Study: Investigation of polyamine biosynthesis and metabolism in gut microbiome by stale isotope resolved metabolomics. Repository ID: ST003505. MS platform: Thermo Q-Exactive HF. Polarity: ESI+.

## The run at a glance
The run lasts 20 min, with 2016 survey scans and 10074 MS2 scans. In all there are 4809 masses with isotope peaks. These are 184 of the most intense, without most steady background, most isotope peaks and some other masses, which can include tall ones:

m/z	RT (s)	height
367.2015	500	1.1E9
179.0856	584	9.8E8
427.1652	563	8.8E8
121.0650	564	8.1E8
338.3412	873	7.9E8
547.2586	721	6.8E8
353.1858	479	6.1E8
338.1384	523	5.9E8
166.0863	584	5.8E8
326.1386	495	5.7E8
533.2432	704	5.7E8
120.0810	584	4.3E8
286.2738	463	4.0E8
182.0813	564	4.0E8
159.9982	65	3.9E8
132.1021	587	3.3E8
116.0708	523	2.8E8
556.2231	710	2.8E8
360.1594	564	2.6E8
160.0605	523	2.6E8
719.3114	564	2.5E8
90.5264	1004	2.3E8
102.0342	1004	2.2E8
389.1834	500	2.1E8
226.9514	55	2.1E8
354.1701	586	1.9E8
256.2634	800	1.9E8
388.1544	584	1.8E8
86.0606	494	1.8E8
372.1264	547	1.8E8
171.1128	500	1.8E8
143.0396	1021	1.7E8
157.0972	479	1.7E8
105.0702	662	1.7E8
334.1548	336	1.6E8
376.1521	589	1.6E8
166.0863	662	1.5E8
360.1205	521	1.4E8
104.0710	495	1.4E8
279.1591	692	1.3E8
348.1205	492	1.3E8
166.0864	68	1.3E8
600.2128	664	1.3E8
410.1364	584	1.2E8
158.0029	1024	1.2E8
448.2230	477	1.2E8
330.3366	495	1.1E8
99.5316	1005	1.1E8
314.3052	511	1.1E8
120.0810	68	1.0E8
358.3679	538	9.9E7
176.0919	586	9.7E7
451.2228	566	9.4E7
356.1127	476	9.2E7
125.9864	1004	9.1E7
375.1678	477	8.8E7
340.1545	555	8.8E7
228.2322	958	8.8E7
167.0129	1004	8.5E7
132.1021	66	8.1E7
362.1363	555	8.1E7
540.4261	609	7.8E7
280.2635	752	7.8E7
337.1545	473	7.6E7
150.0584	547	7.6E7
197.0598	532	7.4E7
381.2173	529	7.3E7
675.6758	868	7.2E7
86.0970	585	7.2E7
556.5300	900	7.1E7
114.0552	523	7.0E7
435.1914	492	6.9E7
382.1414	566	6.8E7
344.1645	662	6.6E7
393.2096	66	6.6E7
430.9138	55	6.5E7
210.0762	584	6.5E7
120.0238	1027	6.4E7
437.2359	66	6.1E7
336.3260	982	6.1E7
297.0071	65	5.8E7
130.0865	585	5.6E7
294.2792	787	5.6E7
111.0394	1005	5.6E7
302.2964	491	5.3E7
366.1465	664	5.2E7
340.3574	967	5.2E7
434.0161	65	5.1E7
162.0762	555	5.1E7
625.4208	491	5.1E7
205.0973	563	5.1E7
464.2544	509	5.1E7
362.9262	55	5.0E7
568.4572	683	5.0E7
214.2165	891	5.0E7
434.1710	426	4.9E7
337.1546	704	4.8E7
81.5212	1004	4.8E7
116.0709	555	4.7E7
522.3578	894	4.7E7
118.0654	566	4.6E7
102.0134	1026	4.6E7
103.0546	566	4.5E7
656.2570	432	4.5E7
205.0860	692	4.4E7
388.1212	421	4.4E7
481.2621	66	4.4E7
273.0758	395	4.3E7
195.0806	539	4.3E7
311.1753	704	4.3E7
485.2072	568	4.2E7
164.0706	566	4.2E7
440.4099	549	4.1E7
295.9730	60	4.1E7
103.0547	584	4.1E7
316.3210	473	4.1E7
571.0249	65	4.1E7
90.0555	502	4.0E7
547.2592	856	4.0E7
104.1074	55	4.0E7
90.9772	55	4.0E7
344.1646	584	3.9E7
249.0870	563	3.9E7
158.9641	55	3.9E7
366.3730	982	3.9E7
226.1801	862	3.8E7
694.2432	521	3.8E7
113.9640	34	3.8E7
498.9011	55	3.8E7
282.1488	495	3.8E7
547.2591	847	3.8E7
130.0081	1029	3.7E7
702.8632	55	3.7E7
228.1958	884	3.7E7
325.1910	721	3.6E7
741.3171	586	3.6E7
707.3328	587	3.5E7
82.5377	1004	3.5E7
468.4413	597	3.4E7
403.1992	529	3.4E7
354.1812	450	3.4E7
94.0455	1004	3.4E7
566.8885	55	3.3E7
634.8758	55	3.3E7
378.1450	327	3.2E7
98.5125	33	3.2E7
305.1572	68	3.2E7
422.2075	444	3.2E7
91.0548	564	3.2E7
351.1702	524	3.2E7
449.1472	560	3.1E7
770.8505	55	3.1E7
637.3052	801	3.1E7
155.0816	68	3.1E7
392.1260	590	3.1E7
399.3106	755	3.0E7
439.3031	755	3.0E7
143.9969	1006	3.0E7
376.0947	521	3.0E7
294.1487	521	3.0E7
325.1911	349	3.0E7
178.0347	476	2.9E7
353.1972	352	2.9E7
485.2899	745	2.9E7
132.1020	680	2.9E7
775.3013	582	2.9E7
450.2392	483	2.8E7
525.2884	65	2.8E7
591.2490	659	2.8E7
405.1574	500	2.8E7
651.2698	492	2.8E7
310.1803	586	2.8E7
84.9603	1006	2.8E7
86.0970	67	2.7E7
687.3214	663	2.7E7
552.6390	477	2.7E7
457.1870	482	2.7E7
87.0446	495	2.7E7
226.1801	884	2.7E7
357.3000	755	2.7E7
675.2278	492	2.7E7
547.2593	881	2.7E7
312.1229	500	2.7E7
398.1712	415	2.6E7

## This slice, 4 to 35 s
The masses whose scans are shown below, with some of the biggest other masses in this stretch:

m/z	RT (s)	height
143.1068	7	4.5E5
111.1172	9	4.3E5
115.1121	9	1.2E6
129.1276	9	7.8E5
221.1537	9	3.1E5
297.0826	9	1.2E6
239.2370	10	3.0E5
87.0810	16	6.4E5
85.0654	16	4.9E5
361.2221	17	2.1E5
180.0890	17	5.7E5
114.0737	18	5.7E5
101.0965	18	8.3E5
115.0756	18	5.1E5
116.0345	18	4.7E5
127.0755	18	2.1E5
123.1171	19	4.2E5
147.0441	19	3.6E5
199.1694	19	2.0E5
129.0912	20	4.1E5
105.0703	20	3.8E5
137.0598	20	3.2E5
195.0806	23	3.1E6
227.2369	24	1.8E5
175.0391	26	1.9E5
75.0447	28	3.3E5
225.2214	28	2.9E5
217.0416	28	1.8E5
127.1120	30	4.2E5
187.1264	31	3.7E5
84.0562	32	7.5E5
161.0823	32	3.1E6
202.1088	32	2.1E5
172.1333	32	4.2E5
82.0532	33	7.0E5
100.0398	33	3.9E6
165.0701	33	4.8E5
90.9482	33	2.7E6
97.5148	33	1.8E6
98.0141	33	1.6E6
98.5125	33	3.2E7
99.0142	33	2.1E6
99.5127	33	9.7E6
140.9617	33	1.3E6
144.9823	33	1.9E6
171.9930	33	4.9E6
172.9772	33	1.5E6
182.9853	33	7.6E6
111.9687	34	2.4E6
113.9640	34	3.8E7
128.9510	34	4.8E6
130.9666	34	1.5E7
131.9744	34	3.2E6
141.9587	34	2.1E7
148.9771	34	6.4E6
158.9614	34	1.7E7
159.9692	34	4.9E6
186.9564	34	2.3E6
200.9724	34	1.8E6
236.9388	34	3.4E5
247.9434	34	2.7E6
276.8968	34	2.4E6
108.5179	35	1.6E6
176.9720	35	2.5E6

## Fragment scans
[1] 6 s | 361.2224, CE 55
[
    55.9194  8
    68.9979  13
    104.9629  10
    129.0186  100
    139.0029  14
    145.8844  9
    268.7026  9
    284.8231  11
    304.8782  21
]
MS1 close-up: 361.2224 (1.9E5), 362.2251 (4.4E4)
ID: Likely Tributyl citrate, CCCCOC(=O)CC(O)(CC(=O)OCCCC)C(=O)OCCCC or a close isomer (C18H32O7, [M+H]+). A better scan would help confirm this.
Peak assignments:
129.0186: C5H5O4+
68.9979: C3HO2+
Chance of each structure for C18H32O7 [M+H]+:
Tributyl citrate, CCCCOC(=O)CC(O)(CC(=O)OCCCC)C(=O)OCCCC (0.31)
tris(2-methylpropyl) 2-hydroxypropane-1,2,3-tricarboxylate, CC(C)COC(=O)CC(O)(CC(=O)OCC(C)C)C(=O)OCC(C)C (0.07)
CCCCCOC(=O)CC(O)(CC(=O)OCC)C(=O)OCCCCC (0.03)
none of these (0.59)

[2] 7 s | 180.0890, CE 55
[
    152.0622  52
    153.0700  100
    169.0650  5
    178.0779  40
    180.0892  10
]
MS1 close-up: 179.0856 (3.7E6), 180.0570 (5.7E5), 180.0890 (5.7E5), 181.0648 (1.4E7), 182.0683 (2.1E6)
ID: Ion formula C14H11+; adduct and structure open. The selected precursor is its M+1 isotope peak. The spectrum may be mixed.

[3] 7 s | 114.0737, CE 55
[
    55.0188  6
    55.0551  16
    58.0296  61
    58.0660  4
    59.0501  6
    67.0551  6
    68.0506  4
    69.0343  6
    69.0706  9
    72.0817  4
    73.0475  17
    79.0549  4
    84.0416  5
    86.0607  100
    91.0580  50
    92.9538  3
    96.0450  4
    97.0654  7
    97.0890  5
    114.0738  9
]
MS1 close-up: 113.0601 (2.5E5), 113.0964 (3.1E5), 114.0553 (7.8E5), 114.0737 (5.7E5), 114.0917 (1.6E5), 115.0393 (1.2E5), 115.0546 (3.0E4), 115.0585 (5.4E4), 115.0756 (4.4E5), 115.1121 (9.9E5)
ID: Unknown. The spectrum may be mixed.

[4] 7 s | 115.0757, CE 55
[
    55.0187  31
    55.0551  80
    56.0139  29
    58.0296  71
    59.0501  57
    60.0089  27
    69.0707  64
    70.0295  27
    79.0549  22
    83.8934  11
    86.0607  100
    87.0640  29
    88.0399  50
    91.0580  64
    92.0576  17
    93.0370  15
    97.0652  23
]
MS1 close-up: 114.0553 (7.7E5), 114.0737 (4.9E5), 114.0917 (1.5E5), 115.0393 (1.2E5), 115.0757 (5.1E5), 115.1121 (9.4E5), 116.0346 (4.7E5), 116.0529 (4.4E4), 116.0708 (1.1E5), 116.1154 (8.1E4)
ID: Ion formula probably C6H11O2+. Much of the strong signal is not assigned to this ion. The spectrum may be mixed.

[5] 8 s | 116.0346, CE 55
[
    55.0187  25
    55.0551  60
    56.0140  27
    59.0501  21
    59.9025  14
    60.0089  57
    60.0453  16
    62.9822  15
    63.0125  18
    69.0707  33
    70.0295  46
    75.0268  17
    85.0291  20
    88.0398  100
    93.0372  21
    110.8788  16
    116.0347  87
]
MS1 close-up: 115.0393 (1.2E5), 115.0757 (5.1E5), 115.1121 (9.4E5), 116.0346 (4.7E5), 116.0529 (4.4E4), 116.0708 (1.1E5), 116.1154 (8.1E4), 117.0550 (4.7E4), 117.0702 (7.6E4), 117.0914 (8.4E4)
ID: Ion C4H6NO3+, likely [M+H]+ of C4H5NO3; structure open.
Peak assignments:
116.0347: C4H6NO3+ (precursor)
88.0398: C3H6NO2+ loss of CO
70.0295: C3H4NO+ loss of CH2O2
60.0453: C2H6NO+ loss of C2O2
60.0089: CH2NO2+ loss of C3H4O
56.0140: C2H2NO+ loss of C2H4O2
55.0187: C3H3O+ loss of CH3NO2
Chance of each structure for C4H5NO3 [M+H]+:
N-Hydroxysuccinimide, O=C1CCC(=O)N1O (0.26)
5-hydroxyiminooxolan-2-one, O=C1CCC(=NO)O1 (0.03)
none of these (0.71)

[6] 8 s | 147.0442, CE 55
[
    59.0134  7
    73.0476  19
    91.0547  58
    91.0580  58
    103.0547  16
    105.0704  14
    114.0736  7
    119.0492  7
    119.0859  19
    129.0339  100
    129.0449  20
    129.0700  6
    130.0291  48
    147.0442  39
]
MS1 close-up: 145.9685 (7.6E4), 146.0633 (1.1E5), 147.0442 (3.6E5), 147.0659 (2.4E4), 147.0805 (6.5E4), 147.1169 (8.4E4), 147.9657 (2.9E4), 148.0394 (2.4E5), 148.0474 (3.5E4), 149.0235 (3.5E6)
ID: Ion formula C9H7O2+; adduct and structure open.

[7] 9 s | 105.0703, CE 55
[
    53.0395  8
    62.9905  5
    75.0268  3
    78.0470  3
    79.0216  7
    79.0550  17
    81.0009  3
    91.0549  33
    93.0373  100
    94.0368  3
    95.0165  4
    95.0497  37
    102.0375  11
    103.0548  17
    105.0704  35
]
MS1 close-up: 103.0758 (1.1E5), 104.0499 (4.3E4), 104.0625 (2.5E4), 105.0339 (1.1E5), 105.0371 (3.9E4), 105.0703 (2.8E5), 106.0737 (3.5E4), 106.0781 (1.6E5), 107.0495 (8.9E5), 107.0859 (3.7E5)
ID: Ion formula C8H9+; adduct and structure open. May be an in-source fragment. Much of the strong signal is not assigned to this ion.

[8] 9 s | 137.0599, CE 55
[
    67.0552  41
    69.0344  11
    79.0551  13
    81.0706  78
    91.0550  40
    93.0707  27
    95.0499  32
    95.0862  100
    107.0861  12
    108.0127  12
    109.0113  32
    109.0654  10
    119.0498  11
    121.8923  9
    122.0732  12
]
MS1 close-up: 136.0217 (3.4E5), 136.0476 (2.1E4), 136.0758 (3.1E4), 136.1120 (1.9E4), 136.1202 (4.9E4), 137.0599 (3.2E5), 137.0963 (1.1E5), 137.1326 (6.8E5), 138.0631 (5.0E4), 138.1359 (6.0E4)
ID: Ion C8H9O2+, likely [M+H]+ of C8H8O2; structure open. The spectrum may be mixed.
Peak assignments:
119.0498: C8H7O+ loss of H2O
109.0654: C7H9O+ loss of CO
95.0499: C6H7O+ loss of C2H2O
93.0707: C7H9+ loss of CO2
91.0550: C7H7+ loss of CH2O2
81.0706: C6H9+ loss of C2O2
79.0551: C6H7+ loss of C2H2O2
69.0344: C4H5O+ loss of C4H4O
67.0552: C5H7+ loss of C3H2O2
Chance of each structure for C8H8O2 [M+H]+:
Phenylacetic acid, O=C(O)Cc1ccccc1 (0.10)
4-Hydroxyphenylacetaldehyde, O=CCc1ccc(O)cc1 (0.04)
none of these (0.86)

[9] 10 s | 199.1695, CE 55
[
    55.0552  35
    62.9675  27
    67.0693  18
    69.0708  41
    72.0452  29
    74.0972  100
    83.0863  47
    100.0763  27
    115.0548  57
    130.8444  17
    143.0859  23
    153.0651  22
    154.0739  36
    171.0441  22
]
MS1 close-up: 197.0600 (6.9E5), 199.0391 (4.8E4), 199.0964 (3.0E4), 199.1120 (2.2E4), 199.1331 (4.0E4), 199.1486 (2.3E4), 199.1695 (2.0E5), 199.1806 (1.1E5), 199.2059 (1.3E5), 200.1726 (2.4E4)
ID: Ion formula probably C12H23O2+. Much of the strong signal is not assigned to this ion. The spectrum may be mixed.

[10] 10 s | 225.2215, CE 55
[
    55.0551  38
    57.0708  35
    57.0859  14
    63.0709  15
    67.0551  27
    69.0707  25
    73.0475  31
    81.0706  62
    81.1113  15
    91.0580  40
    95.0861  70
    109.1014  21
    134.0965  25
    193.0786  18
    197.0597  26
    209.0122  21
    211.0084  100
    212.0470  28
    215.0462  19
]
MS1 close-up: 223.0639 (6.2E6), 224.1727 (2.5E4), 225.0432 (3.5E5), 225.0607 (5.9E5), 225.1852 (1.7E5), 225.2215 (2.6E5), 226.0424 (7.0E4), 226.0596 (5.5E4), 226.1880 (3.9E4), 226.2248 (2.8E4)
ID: Ion C15H29O+, likely [M+H]+ of C15H28O; structure open. The spectrum may be mixed.

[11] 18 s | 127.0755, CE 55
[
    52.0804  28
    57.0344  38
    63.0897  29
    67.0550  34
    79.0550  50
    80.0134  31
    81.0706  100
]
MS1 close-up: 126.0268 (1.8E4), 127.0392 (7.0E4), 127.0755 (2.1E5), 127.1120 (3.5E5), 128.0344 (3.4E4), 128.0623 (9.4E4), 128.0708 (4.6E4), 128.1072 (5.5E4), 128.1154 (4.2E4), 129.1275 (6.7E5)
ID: Ion C7H11O2+, likely [M+H]+ of C7H10O2; structure open. The spectrum may be mixed.
Peak assignments:
81.0706: C6H9+ loss of CH2O2
79.0550: C6H7+ loss of CH4O2
67.0550: C5H7+ loss of C2H4O2
57.0344: C3H5O+ loss of C4H6O

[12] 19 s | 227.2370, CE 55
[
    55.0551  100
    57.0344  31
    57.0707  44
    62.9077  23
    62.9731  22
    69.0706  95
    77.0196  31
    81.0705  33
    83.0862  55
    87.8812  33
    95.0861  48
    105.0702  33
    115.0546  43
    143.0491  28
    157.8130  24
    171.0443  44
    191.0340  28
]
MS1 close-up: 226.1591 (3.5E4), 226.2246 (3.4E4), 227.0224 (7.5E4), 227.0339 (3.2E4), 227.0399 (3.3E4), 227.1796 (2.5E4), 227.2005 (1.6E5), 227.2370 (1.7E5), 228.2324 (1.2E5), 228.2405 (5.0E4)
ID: Ion formula C15H31O+; adduct and structure open.
Peak assignments:
95.0861: C7H11+
83.0862: C6H11+
81.0705: C6H9+
69.0706: C5H9+
57.0707: C4H9+
57.0344: C3H5O+
55.0551: C4H7+

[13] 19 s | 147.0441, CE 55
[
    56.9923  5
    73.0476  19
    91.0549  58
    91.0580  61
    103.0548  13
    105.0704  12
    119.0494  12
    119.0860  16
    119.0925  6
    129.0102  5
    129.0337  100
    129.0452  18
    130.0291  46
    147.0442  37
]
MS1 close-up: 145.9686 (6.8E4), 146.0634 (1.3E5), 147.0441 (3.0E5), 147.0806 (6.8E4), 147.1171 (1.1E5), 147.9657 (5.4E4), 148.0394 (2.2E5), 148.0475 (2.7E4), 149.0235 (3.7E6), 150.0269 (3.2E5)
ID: Ion formula C9H7O2+; adduct and structure open.
Peak assignments:
147.0442: C9H7O2+ (precursor)
129.0337: C9H5O+ loss of H2O
119.0494: C8H7O+ loss of CO
103.0548: C8H7+ loss of CO2
91.0549: C7H7+ loss of C2O2

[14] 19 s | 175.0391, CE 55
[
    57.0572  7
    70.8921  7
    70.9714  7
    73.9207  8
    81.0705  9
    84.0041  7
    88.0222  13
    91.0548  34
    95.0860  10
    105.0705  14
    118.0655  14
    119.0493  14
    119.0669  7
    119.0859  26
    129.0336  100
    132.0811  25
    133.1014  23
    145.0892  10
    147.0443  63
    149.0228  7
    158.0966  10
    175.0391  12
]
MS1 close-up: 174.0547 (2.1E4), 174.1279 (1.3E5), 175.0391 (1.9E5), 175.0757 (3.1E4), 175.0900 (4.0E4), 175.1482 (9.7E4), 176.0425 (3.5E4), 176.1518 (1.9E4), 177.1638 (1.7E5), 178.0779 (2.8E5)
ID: Ion formula C10H7O3+; adduct and structure open.
Peak assignments:
175.0391: C10H7O3+ (precursor)
147.0443: C9H7O2+ loss of CO
129.0336: C9H5O+ loss of CH2O2
119.0493: C8H7O+ loss of C2O2
91.0548: C7H7+ loss of C3O3

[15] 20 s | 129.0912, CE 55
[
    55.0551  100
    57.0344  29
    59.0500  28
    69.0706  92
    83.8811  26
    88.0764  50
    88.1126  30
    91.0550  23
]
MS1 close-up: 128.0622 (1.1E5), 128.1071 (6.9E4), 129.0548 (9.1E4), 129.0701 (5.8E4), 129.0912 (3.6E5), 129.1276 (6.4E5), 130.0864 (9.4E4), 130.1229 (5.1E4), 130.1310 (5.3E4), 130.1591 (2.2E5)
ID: Ion C7H13O2+, likely [M+H]+ of C7H12O2; structure open.
Peak assignments:
69.0706: C5H9+ loss of C2H4O2
59.0500: C3H7O+ loss of C4H6O
57.0344: C3H5O+ loss of C4H8O
55.0551: C4H7+ loss of C3H6O2
Chance of each structure for C7H12O2 [M+H]+:
Cyclohexanecarboxylic acid, O=C(O)C1CCCCC1 (0.06)
5-propyloxolan-2-one, CCCC1CCC(=O)O1 (0.04)
none of these (0.90)

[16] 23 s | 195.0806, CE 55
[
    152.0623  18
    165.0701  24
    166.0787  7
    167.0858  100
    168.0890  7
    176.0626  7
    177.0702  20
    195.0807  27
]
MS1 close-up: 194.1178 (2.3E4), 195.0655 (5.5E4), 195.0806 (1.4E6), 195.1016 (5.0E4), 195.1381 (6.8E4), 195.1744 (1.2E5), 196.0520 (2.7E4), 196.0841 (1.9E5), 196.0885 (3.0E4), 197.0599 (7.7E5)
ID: Ion formula C14H11O+; adduct and structure open.
Peak assignments:
195.0807: C14H11O+ (precursor)
177.0702: C14H9+ loss of H2O
167.0858: C13H11+ loss of CO
165.0701: C13H9+ loss of CH2O
152.0623: C12H8+•

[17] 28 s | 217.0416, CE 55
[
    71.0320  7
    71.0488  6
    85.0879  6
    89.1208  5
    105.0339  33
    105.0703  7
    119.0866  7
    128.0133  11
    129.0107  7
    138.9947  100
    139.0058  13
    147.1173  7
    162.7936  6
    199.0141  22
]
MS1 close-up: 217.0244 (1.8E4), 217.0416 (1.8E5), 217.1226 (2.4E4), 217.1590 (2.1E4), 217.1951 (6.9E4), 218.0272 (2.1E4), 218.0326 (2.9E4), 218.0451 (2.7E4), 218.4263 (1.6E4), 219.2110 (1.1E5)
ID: Ion C13H10ClO+, likely [M+H]+ of C13H9ClO; structure open.
Peak assignments:
138.9947: C7H4ClO+ loss of C6H6
129.0107: C6H6ClO+ loss of C7H4
105.0339: C7H5O+
Chance of each structure for C13H9ClO [M+H]+:
4-Chlorobenzophenone, O=C(c1ccccc1)c1ccc(Cl)cc1 (0.27)
(3-chlorophenyl)-phenylmethanone, O=C(c1ccccc1)c1cccc(Cl)c1 (0.10)
2-Chlorobenzophenone, O=C(c1ccccc1)c1ccccc1Cl (0.09)
none of these (0.54)

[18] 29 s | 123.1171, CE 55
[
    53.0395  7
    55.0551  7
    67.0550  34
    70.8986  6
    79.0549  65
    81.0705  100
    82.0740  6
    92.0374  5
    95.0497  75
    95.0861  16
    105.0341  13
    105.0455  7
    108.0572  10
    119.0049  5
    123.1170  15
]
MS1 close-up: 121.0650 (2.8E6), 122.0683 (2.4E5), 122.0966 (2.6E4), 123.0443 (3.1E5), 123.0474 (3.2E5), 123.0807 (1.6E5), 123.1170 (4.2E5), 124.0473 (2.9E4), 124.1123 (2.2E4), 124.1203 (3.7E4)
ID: Ion formula C9H15+; adduct and structure open.
Peak assignments:
123.1170: C9H15+ (precursor)
95.0861: C7H11+ loss of C2H4
81.0705: C6H9+ loss of C3H6
79.0549: C6H7+ loss of C3H8
67.0550: C5H7+ loss of C4H8
55.0551: C4H7+ loss of C5H8
53.0395: C4H5+ loss of C5H10

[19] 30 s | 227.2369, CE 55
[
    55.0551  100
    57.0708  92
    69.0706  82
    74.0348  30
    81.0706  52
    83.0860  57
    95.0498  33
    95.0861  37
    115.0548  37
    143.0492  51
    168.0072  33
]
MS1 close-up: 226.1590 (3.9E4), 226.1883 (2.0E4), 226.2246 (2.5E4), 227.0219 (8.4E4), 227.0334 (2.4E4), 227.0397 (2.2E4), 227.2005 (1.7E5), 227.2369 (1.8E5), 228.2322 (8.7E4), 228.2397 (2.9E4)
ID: Ion C15H31O+, likely [M+H]+ of C15H30O; structure open.
Peak assignments:
95.0861: C7H11+
83.0860: C6H11+
81.0706: C6H9+
69.0706: C5H9+
57.0708: C4H9+
55.0551: C4H7+
Chance of each structure for C15H30O [M+H]+:
13-methyltetradec-1-en-1-ol, CC(C)CCCCCCCCCCC=CO (0.23)
none of these (0.77)

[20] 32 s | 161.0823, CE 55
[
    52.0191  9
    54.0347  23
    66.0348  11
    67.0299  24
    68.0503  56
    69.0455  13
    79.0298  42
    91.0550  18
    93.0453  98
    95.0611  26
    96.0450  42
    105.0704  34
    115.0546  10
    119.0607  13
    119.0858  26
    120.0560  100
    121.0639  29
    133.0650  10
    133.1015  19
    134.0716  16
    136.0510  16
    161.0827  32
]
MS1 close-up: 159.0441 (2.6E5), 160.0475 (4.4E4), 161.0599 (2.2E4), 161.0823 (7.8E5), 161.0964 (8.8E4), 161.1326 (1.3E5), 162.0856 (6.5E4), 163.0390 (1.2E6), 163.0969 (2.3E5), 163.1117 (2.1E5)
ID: Ion formula C8H9N4+; adduct and structure open.
Peak assignments:
161.0827: C8H9N4+ (precursor)
134.0716: C7H8N3+ loss of HCN
133.0650: C7H7N3+•
121.0639: C6H7N3+•
120.0560: C6H6N3+ loss of C2H3N
119.0607: C7H7N2+ loss of CH2N2
95.0611: C5H7N2+ loss of C3H2N2
93.0453: C5H5N2+ loss of C3H4N2
79.0298: C4H3N2+ loss of C4H6N2
69.0455: C3H5N2+ loss of C5H4N2
68.0503: C4H6N+ loss of C4H3N3
67.0299: C3H3N2+ loss of C5H6N2
66.0348: C4H4N+ loss of C4H5N3
54.0347: C3H4N+
52.0191: C3H2N+

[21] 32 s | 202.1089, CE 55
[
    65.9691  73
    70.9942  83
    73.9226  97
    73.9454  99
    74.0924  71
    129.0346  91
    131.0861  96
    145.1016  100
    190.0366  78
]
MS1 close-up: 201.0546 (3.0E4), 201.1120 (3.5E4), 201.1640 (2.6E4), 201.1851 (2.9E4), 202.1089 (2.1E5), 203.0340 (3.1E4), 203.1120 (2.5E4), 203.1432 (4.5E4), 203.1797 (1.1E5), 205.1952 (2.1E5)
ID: Ion formula C10H12N5+; adduct and structure open. Another ion of the same compound would help confirm this. Much of the strong signal is not assigned to this ion.

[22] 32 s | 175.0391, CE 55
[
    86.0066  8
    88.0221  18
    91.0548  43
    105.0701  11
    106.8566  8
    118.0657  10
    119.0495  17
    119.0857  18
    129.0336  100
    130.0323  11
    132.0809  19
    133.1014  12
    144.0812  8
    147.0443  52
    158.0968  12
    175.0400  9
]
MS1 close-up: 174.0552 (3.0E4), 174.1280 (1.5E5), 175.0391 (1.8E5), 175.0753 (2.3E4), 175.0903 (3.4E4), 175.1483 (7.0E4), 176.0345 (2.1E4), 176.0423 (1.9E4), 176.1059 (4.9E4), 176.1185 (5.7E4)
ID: Ion formula C10H7O3+; adduct and structure open.
Peak assignments:
175.0400: C10H7O3+ (precursor)
147.0443: C9H7O2+ loss of CO
129.0336: C9H5O+ loss of CH2O2
119.0495: C8H7O+ loss of C2O2
91.0548: C7H7+ loss of C3O3

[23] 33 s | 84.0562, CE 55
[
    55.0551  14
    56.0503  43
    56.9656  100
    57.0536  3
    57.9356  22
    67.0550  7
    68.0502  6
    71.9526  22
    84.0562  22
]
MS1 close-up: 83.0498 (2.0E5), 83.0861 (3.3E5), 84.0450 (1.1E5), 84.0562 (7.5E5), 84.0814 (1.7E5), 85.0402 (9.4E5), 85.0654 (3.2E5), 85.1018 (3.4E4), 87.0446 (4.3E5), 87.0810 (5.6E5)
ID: Small ions: 67.0550 C5H7+.

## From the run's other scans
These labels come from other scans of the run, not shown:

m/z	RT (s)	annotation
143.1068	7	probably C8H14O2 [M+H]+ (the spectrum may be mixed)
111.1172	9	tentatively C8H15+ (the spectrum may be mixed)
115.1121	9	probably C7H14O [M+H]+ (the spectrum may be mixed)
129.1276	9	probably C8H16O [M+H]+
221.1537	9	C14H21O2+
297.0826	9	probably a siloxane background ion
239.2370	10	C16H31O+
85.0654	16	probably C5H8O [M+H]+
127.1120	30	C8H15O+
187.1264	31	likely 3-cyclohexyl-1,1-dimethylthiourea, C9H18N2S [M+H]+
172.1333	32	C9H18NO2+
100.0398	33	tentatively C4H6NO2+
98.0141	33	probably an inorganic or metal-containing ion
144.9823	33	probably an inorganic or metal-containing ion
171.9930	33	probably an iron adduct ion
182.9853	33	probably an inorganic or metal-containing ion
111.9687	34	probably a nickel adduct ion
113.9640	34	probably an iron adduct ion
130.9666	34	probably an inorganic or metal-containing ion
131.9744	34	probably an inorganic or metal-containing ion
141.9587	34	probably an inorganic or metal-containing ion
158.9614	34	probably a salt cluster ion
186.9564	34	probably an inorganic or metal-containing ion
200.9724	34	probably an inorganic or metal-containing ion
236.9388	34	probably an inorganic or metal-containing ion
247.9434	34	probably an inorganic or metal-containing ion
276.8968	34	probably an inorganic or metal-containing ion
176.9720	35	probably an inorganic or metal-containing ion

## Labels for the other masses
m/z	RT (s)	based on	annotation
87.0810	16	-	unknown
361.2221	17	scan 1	likely Tributyl citrate or an isomer, C18H32O7 [M+H]+, usually a lab contaminant
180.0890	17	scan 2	perhaps an isotope peak of C14H11+
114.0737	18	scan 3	unknown
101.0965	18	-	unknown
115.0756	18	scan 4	tentatively C6H11O2+ (the spectrum may be mixed)
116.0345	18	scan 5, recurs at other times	probably C4H5NO3 [M+H]+ (perhaps background, or a peak's tail)
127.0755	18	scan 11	probably C7H10O2 [M+H]+ (the spectrum may be mixed)
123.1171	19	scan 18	C9H15+
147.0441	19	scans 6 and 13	probably C9H7O2+
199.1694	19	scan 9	tentatively C12H23O2+ (the spectrum may be mixed)
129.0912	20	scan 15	probably C7H12O2 [M+H]+
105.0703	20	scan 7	probably C8H9+ (the spectrum may be mixed)
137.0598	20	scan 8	probably C8H8O2 [M+H]+ (the spectrum may be mixed)
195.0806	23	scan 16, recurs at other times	C14H11O+ (perhaps background, or a peak's tail)
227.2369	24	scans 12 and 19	probably C15H30O [M+H]+
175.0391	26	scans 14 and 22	C10H7O3+
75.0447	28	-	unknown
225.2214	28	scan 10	probably C15H28O [M+H]+ (the spectrum may be mixed)
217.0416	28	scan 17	probably C13H9ClO [M+H]+
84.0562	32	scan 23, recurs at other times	unknown (perhaps background, or a peak's tail)
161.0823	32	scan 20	C8H9N4+
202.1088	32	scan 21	probably C10H12N5+ (the spectrum may be mixed)
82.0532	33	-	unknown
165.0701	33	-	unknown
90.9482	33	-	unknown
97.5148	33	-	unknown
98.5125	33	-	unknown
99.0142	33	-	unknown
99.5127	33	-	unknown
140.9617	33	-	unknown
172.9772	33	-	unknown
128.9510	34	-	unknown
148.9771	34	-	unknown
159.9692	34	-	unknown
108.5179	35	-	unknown